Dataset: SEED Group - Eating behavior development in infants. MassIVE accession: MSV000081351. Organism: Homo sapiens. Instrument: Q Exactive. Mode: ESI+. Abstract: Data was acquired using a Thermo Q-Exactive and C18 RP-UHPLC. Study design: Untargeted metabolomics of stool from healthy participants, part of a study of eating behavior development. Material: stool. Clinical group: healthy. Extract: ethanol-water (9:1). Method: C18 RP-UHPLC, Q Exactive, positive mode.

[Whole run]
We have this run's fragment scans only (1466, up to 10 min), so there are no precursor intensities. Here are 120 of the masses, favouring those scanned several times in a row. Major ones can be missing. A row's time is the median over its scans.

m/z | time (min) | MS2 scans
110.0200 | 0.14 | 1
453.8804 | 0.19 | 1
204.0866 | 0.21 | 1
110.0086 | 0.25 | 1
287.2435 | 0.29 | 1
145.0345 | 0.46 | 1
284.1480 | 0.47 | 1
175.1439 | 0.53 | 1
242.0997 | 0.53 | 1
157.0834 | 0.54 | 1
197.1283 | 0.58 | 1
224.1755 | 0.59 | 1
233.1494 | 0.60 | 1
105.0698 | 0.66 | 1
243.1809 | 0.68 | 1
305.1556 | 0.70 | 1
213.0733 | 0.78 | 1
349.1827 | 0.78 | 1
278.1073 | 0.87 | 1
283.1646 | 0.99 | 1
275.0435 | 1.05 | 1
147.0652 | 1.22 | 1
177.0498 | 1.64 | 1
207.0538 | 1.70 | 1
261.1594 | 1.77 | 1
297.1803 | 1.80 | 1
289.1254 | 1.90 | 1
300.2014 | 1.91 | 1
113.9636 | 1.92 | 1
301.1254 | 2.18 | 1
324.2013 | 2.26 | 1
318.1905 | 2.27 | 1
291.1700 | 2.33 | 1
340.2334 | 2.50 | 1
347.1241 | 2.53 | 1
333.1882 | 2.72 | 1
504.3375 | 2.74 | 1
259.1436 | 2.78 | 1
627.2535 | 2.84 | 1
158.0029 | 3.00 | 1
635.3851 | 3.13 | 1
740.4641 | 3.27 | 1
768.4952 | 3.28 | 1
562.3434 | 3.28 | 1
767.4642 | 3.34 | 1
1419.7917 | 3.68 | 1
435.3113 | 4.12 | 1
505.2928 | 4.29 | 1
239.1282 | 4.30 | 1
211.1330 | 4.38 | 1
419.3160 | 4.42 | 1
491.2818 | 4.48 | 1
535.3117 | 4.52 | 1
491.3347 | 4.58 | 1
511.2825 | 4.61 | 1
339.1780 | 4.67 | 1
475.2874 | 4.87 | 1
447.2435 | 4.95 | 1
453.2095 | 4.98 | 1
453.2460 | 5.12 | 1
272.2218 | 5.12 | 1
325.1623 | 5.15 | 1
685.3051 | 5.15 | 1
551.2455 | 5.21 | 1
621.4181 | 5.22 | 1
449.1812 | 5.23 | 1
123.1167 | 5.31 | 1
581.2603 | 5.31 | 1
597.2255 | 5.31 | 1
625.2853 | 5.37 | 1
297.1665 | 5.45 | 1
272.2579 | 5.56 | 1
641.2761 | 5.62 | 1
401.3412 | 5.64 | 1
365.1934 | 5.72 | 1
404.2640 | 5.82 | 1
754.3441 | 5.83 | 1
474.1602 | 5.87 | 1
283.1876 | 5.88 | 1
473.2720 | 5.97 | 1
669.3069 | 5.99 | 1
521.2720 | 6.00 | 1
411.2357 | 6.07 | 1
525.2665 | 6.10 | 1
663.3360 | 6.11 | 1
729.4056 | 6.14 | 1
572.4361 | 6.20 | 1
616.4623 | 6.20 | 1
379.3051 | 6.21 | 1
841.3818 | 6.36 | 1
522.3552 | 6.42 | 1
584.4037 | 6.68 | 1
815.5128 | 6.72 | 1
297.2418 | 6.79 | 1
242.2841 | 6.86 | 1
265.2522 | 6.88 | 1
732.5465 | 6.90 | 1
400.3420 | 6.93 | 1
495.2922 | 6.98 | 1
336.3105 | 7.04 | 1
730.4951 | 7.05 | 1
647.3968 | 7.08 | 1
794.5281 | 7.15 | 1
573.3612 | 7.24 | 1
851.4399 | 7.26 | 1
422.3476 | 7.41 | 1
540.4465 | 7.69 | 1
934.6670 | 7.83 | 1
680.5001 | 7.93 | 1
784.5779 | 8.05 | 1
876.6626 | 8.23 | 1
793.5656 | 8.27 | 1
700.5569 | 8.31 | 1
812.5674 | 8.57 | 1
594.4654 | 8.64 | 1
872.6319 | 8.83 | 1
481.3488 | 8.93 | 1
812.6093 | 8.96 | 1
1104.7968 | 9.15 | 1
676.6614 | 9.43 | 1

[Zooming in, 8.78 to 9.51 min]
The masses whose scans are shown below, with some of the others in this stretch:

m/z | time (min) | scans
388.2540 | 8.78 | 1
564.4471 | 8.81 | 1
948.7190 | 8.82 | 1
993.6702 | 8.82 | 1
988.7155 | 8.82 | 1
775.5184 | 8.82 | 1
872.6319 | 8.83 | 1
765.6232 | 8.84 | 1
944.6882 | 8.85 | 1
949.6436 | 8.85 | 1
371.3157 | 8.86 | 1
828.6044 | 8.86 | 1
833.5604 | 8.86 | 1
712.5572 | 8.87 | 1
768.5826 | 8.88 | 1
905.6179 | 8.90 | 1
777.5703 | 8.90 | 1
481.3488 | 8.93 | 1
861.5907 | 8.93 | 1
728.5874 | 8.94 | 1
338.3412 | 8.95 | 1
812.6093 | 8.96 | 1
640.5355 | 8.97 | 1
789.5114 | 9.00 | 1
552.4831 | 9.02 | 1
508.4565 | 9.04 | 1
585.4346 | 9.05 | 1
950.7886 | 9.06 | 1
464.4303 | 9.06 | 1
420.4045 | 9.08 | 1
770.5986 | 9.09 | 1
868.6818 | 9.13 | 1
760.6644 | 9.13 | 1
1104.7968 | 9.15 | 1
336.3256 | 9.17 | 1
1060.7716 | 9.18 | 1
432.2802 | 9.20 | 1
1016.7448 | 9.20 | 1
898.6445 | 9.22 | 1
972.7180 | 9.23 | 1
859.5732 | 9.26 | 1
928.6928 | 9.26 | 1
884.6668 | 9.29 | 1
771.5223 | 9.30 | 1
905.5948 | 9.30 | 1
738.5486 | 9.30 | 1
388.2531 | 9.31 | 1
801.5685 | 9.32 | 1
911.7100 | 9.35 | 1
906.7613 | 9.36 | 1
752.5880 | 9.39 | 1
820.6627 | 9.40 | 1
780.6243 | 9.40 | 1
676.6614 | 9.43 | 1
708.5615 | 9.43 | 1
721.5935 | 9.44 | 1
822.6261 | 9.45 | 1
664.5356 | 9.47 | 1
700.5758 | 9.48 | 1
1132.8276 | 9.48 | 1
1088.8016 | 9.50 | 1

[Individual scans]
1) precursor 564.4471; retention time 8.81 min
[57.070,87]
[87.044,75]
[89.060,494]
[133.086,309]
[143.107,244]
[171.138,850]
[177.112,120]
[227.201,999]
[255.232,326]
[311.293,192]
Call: Tentatively CCCCCCCCCCCC(=O)OCCOCCOCCOCCOCCOC(=O)CCCCCCC or a related isomer (C30H58O8, [M+NH4]+).
Peaks:
m/z 255.232 C16H31O2+
m/z 227.201 C14H27O2+
m/z 171.138 C10H19O2+
m/z 143.107 C8H15O2+
m/z 87.044 C4H7O2+
m/z 57.070 C4H9+
Ranked candidates for C30H58O8 [M+NH4]+:
CCCCCCCCCCCC(=O)OCCOCCOCCOCCOCCOC(=O)CCCCCCC, p=40%
CCCCCCCCCCCC(=O)OCCOCCOCCOCCOCCOC(=O)C(CC)CCCC, p=13%
CCCCCCCCCCCCCC(=O)OCCOCCOCCOCCOCCOC(=O)CCCCC (in silico), p=4%
none of these, p=43%

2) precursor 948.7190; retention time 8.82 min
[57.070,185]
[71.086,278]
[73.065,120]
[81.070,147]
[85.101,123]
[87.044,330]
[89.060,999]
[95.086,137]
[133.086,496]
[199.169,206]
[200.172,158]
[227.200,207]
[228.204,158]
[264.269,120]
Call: Ion C48H102NO16+, likely [M+NH4]+ of C48H98O16; structure open. This scan alone may not settle the call.
Peaks:
m/z 264.269 C18H34N+
m/z 227.200 C14H27O2+
m/z 199.169 C12H23O2+
m/z 95.086 C7H11+
m/z 89.060 C4H9O2+
m/z 87.044 C4H7O2+
m/z 85.101 C6H13+
m/z 81.070 C6H9+
m/z 73.065 C4H9O+
m/z 71.086 C5H11+
m/z 57.070 C4H9+
Ranked candidates for C48H98O16 [M+NH4]+:
CCCCCCCCCCCCCCCCCCOCCOCCOCCOCCOCCOCCOCCOCCOCCOCCOCCOCCOCCOCCOCCO, p=39%
none of these, p=61%

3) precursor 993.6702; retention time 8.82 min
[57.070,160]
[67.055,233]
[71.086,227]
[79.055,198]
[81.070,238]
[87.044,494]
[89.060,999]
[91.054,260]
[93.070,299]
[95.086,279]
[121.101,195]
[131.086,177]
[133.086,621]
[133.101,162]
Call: Ion C50H98NaO17+, likely [M+Na]+ of C50H98O17; structure open. Another ion of the same compound would help confirm this.
Peaks:
m/z 131.086 C10H11+
m/z 121.101 C9H13+
m/z 95.086 C7H11+
m/z 93.070 C7H9+
m/z 91.054 C7H7+
m/z 89.060 C4H9O2+
m/z 87.044 C4H7O2+
m/z 81.070 C6H9+
m/z 79.055 C6H7+
m/z 71.086 C5H11+
m/z 67.055 C5H7+
m/z 57.070 C4H9+

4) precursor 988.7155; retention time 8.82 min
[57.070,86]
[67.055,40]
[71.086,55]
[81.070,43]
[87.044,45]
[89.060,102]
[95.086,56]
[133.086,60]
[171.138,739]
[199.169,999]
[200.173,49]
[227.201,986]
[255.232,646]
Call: Appears at about the same time as scan 3, and the two masses fit one molecule, C50H98O17, as [M+Na]+ there and [M+NH4]+ here. So this ion is probably C50H102NO17+.
Peaks:
m/z 255.232 C16H31O2+
m/z 227.201 C14H27O2+
m/z 199.169 C12H23O2+
m/z 171.138 C10H19O2+
m/z 95.086 C7H11+
m/z 89.060 C4H9O2+
m/z 87.044 C4H7O2+
m/z 81.070 C6H9+
m/z 71.086 C5H11+
m/z 67.055 C5H7+
m/z 57.070 C4H9+
Ranked candidates for C50H98O17 [M+NH4]+:
CCCCCCCCCCCC(=O)OCCOCCOCCOCCOCCOCCOCCOCCOCCOCCOCCOCCOCCOCCOC(=O)CCCCCCCCC (in silico), p=16%
none of these, p=84%

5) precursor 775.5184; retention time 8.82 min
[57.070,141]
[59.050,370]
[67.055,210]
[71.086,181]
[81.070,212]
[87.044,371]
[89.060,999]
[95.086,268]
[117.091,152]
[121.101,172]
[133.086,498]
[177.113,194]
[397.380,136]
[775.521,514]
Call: By mass alone: 121.101 C9H13+, 117.091 C6H13O2+, 95.086 C7H11+, 89.060 C4H9O2+, 87.044 C4H7O2+, 81.070 C6H9+, 71.086 C5H11+, 67.055 C5H7+, 59.050 C3H7O+, 57.070 C4H9+.

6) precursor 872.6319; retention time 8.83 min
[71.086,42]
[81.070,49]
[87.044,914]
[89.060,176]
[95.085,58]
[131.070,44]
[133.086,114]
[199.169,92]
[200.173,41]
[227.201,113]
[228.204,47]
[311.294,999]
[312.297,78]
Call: [M+NH4]+ of C44H86O15; probably CCCCCCCCCCCCCCCCCC(=O)OCCOCCOCCOCCOCCOCCOCCOCCOCCOCCOCCOCCOC(C)=O or a near isomer.
Peaks:
m/z 311.294 C20H39O2+
m/z 227.201 C14H27O2+
m/z 199.169 C12H23O2+
m/z 131.070 C6H11O3+
m/z 95.085 C7H11+
m/z 89.060 C4H9O2+
m/z 87.044 C4H7O2+
m/z 81.070 C6H9+
m/z 71.086 C5H11+

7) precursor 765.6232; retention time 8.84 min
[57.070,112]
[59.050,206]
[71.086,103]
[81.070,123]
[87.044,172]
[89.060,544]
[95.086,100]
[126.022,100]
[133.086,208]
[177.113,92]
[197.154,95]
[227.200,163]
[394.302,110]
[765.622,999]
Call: By mass alone: 95.086 C7H11+, 89.060 C4H9O2+, 87.044 C4H7O2+, 81.070 C6H9+, 71.086 C5H11+, 59.050 C3H7O+, 57.070 C4H9+.

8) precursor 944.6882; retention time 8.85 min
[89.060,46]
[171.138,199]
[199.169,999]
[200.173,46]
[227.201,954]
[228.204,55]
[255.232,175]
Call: Ion C48H98NO16+, likely [M+NH4]+ of C48H94O16; structure open. Likely class: Glycerolipids.
Peaks:
m/z 255.232 C16H31O2+
m/z 227.201 C14H27O2+
m/z 199.169 C12H23O2+
m/z 171.138 C10H19O2+
m/z 89.060 C4H9O2+
Ranked candidates for C48H94O16 [M+NH4]+:
CCCCCCCCCCCCCC(=O)OCCOCCOCCOCCOCCOCCOCCOCCOCCOCCOCCOCCOCCOC(=O)CCCCCCC (in silico), p=11%
CCCCCCCCCCCC(=O)OCCOCCOCCOCCOCCOCCOCCOCCOCCOCCOCCOCCOCCOC(=O)CCCCCCCCC (in silico), p=10%
none of these, p=79%

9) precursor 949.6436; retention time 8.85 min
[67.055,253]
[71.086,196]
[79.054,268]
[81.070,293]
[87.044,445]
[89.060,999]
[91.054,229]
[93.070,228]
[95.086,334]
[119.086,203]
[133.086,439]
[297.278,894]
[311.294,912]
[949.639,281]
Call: Elutes with scan 8, and together they fit one molecule, C48H94O16, as [M+NH4]+ there and [M+Na]+ here. So this ion is probably C48H94NaO16+.
Peaks:
m/z 949.639 C48H94NaO16+ precursor
m/z 311.294 C20H39O2+
m/z 297.278 C19H37O2+
m/z 119.086 C9H11+
m/z 95.086 C7H11+
m/z 93.070 C7H9+
m/z 91.054 C7H7+
m/z 89.060 C4H9O2+
m/z 87.044 C4H7O2+
m/z 81.070 C6H9+
m/z 79.054 C6H7+
m/z 71.086 C5H11+
m/z 67.055 C5H7+

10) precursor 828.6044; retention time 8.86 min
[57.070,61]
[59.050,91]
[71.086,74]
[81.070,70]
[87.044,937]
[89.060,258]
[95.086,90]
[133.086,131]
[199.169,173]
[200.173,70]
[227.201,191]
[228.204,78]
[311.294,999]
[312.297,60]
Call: Tentatively CCCCCCCCCCCCCCCCCC(=O)OCCOCCOCCOCCOCCOCCOCCOCCOCCOCCOCCOC(C)=O or a related isomer (C42H82O14, [M+NH4]+).
Peaks:
m/z 311.294 C20H39O2+
m/z 227.201 C14H27O2+
m/z 199.169 C12H23O2+
m/z 95.086 C7H11+
m/z 89.060 C4H9O2+
m/z 87.044 C4H7O2+
m/z 81.070 C6H9+
m/z 71.086 C5H11+
m/z 59.050 C3H7O+
m/z 57.070 C4H9+

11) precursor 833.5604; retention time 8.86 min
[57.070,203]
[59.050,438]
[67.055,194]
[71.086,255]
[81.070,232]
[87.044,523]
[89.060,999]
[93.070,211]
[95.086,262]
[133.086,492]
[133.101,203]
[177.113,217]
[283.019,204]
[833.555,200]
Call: Appears at about the same time as scan 10, and the two masses fit one molecule, C42H82O14, as [M+NH4]+ there and [M+Na]+ here. Tentatively CCCCCCCCCCCCCCCCCC(=O)OCCOCCOCCOCCOCCOCCOCCOCCOCCOCCOCCOC(C)=O or a related isomer (C42H82O14, [M+Na]+). Another ion of the same compound would help confirm this.
Peaks:
m/z 833.555 C42H82NaO14+ precursor
m/z 177.113 C8H17O4+
m/z 95.086 C7H11+
m/z 93.070 C7H9+
m/z 89.060 C4H9O2+
m/z 87.044 C4H7O2+
m/z 81.070 C6H9+
m/z 71.086 C5H11+
m/z 67.055 C5H7+
m/z 59.050 C3H7O+
m/z 57.070 C4H9+

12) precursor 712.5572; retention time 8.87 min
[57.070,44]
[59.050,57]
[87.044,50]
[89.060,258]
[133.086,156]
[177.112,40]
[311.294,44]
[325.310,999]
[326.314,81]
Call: Best ion formula, uncertain: C37H78NO11+.
Peaks:
m/z 325.310 C21H41O2+
m/z 311.294 C20H39O2+
m/z 87.044 C4H7O2+
m/z 59.050 C3H7O+
m/z 57.070 C4H9+
Ranked candidates for C37H74O11 [M+NH4]+:
CCCCCCCCCCCCCCCCCCC(=O)OCCOCCOCCOCCOCCOCCOCCOCCOCCO, p=44%
none of these, p=56%

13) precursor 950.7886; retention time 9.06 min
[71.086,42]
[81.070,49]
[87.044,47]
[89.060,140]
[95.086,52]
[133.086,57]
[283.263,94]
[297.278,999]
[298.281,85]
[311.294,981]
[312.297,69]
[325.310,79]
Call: By mass alone: 95.086 C7H11+, 89.060 C4H9O2+.

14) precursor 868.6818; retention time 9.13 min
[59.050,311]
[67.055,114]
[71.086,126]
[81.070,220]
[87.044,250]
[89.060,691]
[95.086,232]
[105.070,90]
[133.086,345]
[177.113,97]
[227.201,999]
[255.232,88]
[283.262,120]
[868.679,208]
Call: By mass alone: 105.070 C8H9+, 95.086 C7H11+, 89.060 C4H9O2+, 87.044 C4H7O2+, 81.070 C6H9+, 71.086 C5H11+, 67.055 C5H7+, 59.050 C3H7O+.

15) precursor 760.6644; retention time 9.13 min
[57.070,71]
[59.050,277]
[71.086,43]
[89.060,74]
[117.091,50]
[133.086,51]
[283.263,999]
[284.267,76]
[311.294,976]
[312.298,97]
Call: Tentatively CCCCCCCCCCCCCCCCCC(=O)OCCOCCOCCOCCOCCOC(=O)CCCCCCCCCCCCCCC or a related isomer (C44H86O8, [M+NH4]+). Likely class: Glycerolipids.
Peaks:
m/z 311.294 C20H39O2+
m/z 283.263 C18H35O2+
m/z 117.091 C6H13O2+
m/z 71.086 C5H11+
m/z 59.050 C3H7O+
m/z 57.070 C4H9+
Ranked candidates for C44H86O8 [M+NH4]+:
CCCCCCCCCCCCCCCCCC(=O)OCCOCCOCCOCCOCCOC(=O)CCCCCCCCCCCCCCC, p=44%
none of these, p=56%

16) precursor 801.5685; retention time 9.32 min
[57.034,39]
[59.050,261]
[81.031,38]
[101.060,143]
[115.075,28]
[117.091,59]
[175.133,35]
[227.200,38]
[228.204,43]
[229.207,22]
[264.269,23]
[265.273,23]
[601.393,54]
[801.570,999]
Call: Ion C42H82NaO12+, likely [M+Na]+ of C42H82O12; structure open. Another ion of the same compound would help confirm this.
Peaks:
m/z 801.570 C42H82NaO12+ precursor
m/z 601.393 C30H58NaO10+
m/z 227.200 C14H27O2+
m/z 175.133 C9H19O3+
m/z 117.091 C6H13O2+
m/z 115.075 C6H11O2+
m/z 101.060 C5H9O2+
m/z 81.031 C3H6NaO+
m/z 59.050 C3H7O+
m/z 57.034 C3H5O+

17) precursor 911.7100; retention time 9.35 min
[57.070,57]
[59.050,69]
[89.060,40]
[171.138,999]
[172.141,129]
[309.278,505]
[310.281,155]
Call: By mass alone: 171.138 C10H19O2+, 59.050 C3H7O+, 57.070 C4H9+.

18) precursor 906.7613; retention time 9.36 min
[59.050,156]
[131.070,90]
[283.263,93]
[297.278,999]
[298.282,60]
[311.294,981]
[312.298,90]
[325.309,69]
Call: By mass alone: 131.070 C6H11O3+, 59.050 C3H7O+.

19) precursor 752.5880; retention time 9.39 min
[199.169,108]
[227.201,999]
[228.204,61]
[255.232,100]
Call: Tentatively CCCCCCCCCCCC(=O)OCCOCCOCCOCCOCCOCCOCCOCCOC(=O)CCCCCCCCCCC or a related isomer (C40H78O11, [M+NH4]+). Likely class: Glycerolipids.
Peaks:
m/z 255.232 C16H31O2+
m/z 227.201 C14H27O2+
m/z 199.169 C12H23O2+

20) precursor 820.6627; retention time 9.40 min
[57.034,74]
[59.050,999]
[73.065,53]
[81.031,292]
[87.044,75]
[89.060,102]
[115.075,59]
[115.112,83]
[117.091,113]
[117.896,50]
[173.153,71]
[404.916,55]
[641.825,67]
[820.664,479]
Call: By mass alone: 117.091 C6H13O2+, 115.112 C7H15O+, 89.060 C4H9O2+, 87.044 C4H7O2+, 73.065 C4H9O+, 59.050 C3H7O+, 57.034 C3H5O+.

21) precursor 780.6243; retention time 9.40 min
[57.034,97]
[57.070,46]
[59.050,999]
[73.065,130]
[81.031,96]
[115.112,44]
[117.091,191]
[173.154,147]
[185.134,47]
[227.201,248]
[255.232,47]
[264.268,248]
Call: By mass alone: 173.154 C10H21O2+, 117.091 C6H13O2+, 73.065 C4H9O+, 59.050 C3H7O+, 57.034 C3H5O+.

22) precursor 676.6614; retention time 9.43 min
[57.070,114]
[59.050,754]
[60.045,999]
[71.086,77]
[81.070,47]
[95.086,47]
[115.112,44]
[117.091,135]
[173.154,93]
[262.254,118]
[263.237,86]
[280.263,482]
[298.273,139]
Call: Ion formula C44H86NO3+; adduct and structure open.
Peaks:
m/z 298.273 C18H36NO2+
m/z 280.263 C18H34NO+
m/z 263.237 C18H31O+
m/z 262.254 C18H32N+
m/z 173.154 C10H21O2+
m/z 117.091 C6H13O2+
m/z 115.112 C7H15O+
m/z 95.086 C7H11+
m/z 81.070 C6H9+
m/z 71.086 C5H11+
m/z 60.045 C2H6NO+
m/z 59.050 C3H7O+
m/z 57.070 C4H9+

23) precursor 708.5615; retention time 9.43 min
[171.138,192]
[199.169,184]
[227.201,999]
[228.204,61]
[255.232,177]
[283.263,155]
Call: Tentatively CCCCCCCCCCCC(=O)OCCOCCOCCOCCOCCOCCOCCOC(=O)CCCCCCCCCCC or a related isomer (C38H74O10, [M+NH4]+). Likely class: Glycerolipids.
Peaks:
m/z 283.263 C18H35O2+
m/z 255.232 C16H31O2+
m/z 227.201 C14H27O2+
m/z 199.169 C12H23O2+
m/z 171.138 C10H19O2+

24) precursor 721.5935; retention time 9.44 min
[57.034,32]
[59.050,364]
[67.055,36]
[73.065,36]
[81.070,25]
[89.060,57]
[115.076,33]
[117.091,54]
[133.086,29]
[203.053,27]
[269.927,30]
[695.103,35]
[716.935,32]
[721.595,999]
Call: Tentatively CCCCCCCCCCCCCCCCCC(=O)OCCOCCOCCOCCOC(=O)CCCCCCCCCCCCCCC or a related isomer (C42H82O7, [M+Na]+). Another ion of the same compound would help confirm this.
Peaks:
m/z 721.595 C42H82NaO7+ precursor
m/z 203.053 C6H12NaO6+
m/z 117.091 C6H13O2+
m/z 115.076 C6H11O2+
m/z 81.070 C6H9+
m/z 73.065 C4H9O+
m/z 67.055 C5H7+
m/z 59.050 C3H7O+
m/z 57.034 C3H5O+

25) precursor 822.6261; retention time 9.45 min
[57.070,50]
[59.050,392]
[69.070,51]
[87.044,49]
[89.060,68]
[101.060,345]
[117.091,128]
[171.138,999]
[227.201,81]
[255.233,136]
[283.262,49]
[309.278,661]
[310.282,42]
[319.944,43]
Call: Best ion formula, uncertain: C44H88NO12+.
Peaks:
m/z 309.278 C20H37O2+
m/z 283.262 C18H35O2+
m/z 255.233 C16H31O2+
m/z 227.201 C14H27O2+
m/z 171.138 C10H19O2+
m/z 117.091 C6H13O2+
m/z 101.060 C5H9O2+
m/z 87.044 C4H7O2+
m/z 69.070 C5H9+
m/z 59.050 C3H7O+
m/z 57.070 C4H9+

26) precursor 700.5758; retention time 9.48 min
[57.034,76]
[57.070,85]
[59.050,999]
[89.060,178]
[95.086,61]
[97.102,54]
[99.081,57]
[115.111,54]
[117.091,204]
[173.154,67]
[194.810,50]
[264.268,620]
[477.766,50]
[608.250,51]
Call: The fragments point to hexosylceramide: HexCer 18:1;O2/16:0, C40H77NO8, [M+H]+.
Peaks:
m/z 264.268 C18H34N+
m/z 173.154 C10H21O2+
m/z 117.091 C6H13O2+
m/z 115.111 C7H15O+
m/z 99.081 C6H11O+
m/z 97.102 C7H13+
m/z 95.086 C7H11+
m/z 59.050 C3H7O+
m/z 57.070 C4H9+
m/z 57.034 C3H5O+

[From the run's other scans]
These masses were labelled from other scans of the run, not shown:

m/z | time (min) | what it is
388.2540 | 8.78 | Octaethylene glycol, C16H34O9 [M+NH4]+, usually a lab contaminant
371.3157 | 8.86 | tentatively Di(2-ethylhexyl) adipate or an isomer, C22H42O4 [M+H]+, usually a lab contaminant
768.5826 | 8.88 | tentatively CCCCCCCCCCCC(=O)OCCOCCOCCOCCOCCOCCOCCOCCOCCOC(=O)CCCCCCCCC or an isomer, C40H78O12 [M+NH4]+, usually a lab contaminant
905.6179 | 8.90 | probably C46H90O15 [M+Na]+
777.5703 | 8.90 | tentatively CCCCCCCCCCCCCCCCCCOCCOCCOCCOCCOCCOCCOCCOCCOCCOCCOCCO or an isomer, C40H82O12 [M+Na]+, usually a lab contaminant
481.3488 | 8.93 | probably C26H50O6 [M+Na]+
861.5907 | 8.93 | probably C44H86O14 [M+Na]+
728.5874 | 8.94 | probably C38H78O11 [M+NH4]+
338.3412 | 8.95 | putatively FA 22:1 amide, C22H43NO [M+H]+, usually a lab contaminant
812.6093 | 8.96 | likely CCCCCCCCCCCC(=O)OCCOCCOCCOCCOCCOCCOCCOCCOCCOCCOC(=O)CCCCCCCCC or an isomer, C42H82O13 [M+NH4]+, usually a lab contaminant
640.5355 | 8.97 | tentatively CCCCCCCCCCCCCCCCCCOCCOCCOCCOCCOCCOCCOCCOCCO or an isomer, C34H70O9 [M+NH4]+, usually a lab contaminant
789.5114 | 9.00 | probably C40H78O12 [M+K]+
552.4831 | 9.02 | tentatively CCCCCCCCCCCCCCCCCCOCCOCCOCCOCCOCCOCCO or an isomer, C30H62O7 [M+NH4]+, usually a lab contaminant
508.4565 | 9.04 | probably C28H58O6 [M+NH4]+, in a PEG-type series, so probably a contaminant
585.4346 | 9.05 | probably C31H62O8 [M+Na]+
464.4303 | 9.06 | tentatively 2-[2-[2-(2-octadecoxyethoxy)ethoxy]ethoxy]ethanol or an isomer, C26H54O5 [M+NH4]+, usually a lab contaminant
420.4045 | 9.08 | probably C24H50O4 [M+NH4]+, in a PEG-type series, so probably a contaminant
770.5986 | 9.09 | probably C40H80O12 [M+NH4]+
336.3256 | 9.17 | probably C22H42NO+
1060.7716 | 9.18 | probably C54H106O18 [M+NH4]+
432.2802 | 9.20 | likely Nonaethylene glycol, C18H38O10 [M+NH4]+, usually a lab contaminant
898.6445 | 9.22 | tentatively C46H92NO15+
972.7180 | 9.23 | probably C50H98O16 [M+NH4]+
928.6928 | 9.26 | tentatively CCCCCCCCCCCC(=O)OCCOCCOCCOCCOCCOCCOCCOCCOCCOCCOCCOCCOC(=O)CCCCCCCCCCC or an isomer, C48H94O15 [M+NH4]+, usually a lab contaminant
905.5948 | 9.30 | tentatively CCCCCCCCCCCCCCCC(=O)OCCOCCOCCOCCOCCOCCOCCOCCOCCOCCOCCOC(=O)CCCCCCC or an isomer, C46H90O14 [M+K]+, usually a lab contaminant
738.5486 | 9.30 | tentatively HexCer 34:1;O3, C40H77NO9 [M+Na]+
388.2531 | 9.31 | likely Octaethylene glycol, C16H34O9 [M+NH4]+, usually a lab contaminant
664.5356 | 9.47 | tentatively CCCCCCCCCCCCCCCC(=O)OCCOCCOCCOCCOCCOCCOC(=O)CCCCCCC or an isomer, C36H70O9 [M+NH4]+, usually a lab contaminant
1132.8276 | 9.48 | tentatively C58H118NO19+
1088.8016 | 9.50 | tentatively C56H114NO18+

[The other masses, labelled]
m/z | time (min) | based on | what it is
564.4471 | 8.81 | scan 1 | tentatively CCCCCCCCCCCC(=O)OCCOCCOCCOCCOCCOC(=O)CCCCCCC or an isomer, C30H58O8 [M+NH4]+, usually a lab contaminant
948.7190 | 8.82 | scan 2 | probably C48H98O16 [M+NH4]+
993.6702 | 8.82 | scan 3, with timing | probably [M+Na]+ of the molecule that gives 988.7155 (C50H98O17)
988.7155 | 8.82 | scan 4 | probably C50H98O17 [M+NH4]+
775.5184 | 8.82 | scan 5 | unknown
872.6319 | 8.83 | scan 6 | likely CCCCCCCCCCCCCCCCCC(=O)OCCOCCOCCOCCOCCOCCOCCOCCOCCOCCOCCOCCOC(C)=O or an isomer, C44H86O15 [M+NH4]+, usually a lab contaminant
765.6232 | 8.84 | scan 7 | unknown
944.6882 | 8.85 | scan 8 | probably C48H94O16 [M+NH4]+
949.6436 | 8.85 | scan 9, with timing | probably [M+Na]+ of the molecule that gives 944.6882 (C48H94O16)
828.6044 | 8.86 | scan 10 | tentatively CCCCCCCCCCCCCCCCCC(=O)OCCOCCOCCOCCOCCOCCOCCOCCOCCOCCOCCOC(C)=O or an isomer, C42H82O14 [M+NH4]+, usually a lab contaminant
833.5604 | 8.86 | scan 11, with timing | probably [M+Na]+ of the molecule that gives 828.6044 (C42H82O14), usually a lab contaminant
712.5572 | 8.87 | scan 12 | tentatively C37H78NO11+
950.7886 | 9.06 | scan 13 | unknown
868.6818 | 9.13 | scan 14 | unknown
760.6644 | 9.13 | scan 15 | tentatively CCCCCCCCCCCCCCCCCC(=O)OCCOCCOCCOCCOCCOC(=O)CCCCCCCCCCCCCCC or an isomer, C44H86O8 [M+NH4]+, usually a lab contaminant
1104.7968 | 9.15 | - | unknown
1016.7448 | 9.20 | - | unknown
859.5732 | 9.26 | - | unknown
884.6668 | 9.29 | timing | probably [M+NH4]+ of the molecule that gives 905.5948 (C46H90O14), usually a lab contaminant
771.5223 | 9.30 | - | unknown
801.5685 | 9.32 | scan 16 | probably C42H82O12 [M+Na]+
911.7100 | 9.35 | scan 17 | unknown
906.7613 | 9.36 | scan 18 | unknown
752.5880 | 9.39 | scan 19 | tentatively CCCCCCCCCCCC(=O)OCCOCCOCCOCCOCCOCCOCCOCCOC(=O)CCCCCCCCCCC or an isomer, C40H78O11 [M+NH4]+, usually a lab contaminant
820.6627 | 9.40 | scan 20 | unknown
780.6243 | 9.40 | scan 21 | unknown
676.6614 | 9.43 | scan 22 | C44H86NO3+
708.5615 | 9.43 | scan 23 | tentatively CCCCCCCCCCCC(=O)OCCOCCOCCOCCOCCOCCOCCOC(=O)CCCCCCCCCCC or an isomer, C38H74O10 [M+NH4]+, usually a lab contaminant
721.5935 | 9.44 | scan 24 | tentatively CCCCCCCCCCCCCCCCCC(=O)OCCOCCOCCOCCOC(=O)CCCCCCCCCCCCCCC or an isomer, C42H82O7 [M+Na]+, usually a lab contaminant
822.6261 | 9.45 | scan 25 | tentatively C44H88NO12+
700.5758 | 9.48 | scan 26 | HexCer 18:1;O2/16:0, C40H77NO8 [M+H]+

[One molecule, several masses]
- At 8.82 min, 2 masses probably come from one molecule, C50H98O17: 988.7155 [M+NH4]+ and 993.6702 [M+Na]+.
- At 8.85 min, 2 masses probably come from one molecule, C48H94O16: 944.6882 [M+NH4]+ and 949.6436 [M+Na]+.
- At 8.86 min, 2 masses probably come from one molecule, tentatively CCCCCCCCCCCCCCCCCC(=O)OCCOCCOCCOCCOCCOCCOCCOCCOCCOCCOCCOC(C)=O or an isomer (C42H82O14), usually a lab contaminant: 828.6044 [M+NH4]+ and 833.5604 [M+Na]+.
- At 9.30 min, 2 masses probably come from one molecule, tentatively CCCCCCCCCCCCCCCC(=O)OCCOCCOCCOCCOCCOCCOCCOCCOCCOCCOCCOC(=O)CCCCCCC or an isomer (C46H90O14), usually a lab contaminant: 905.5948 [M+K]+ and 884.6668 [M+NH4]+.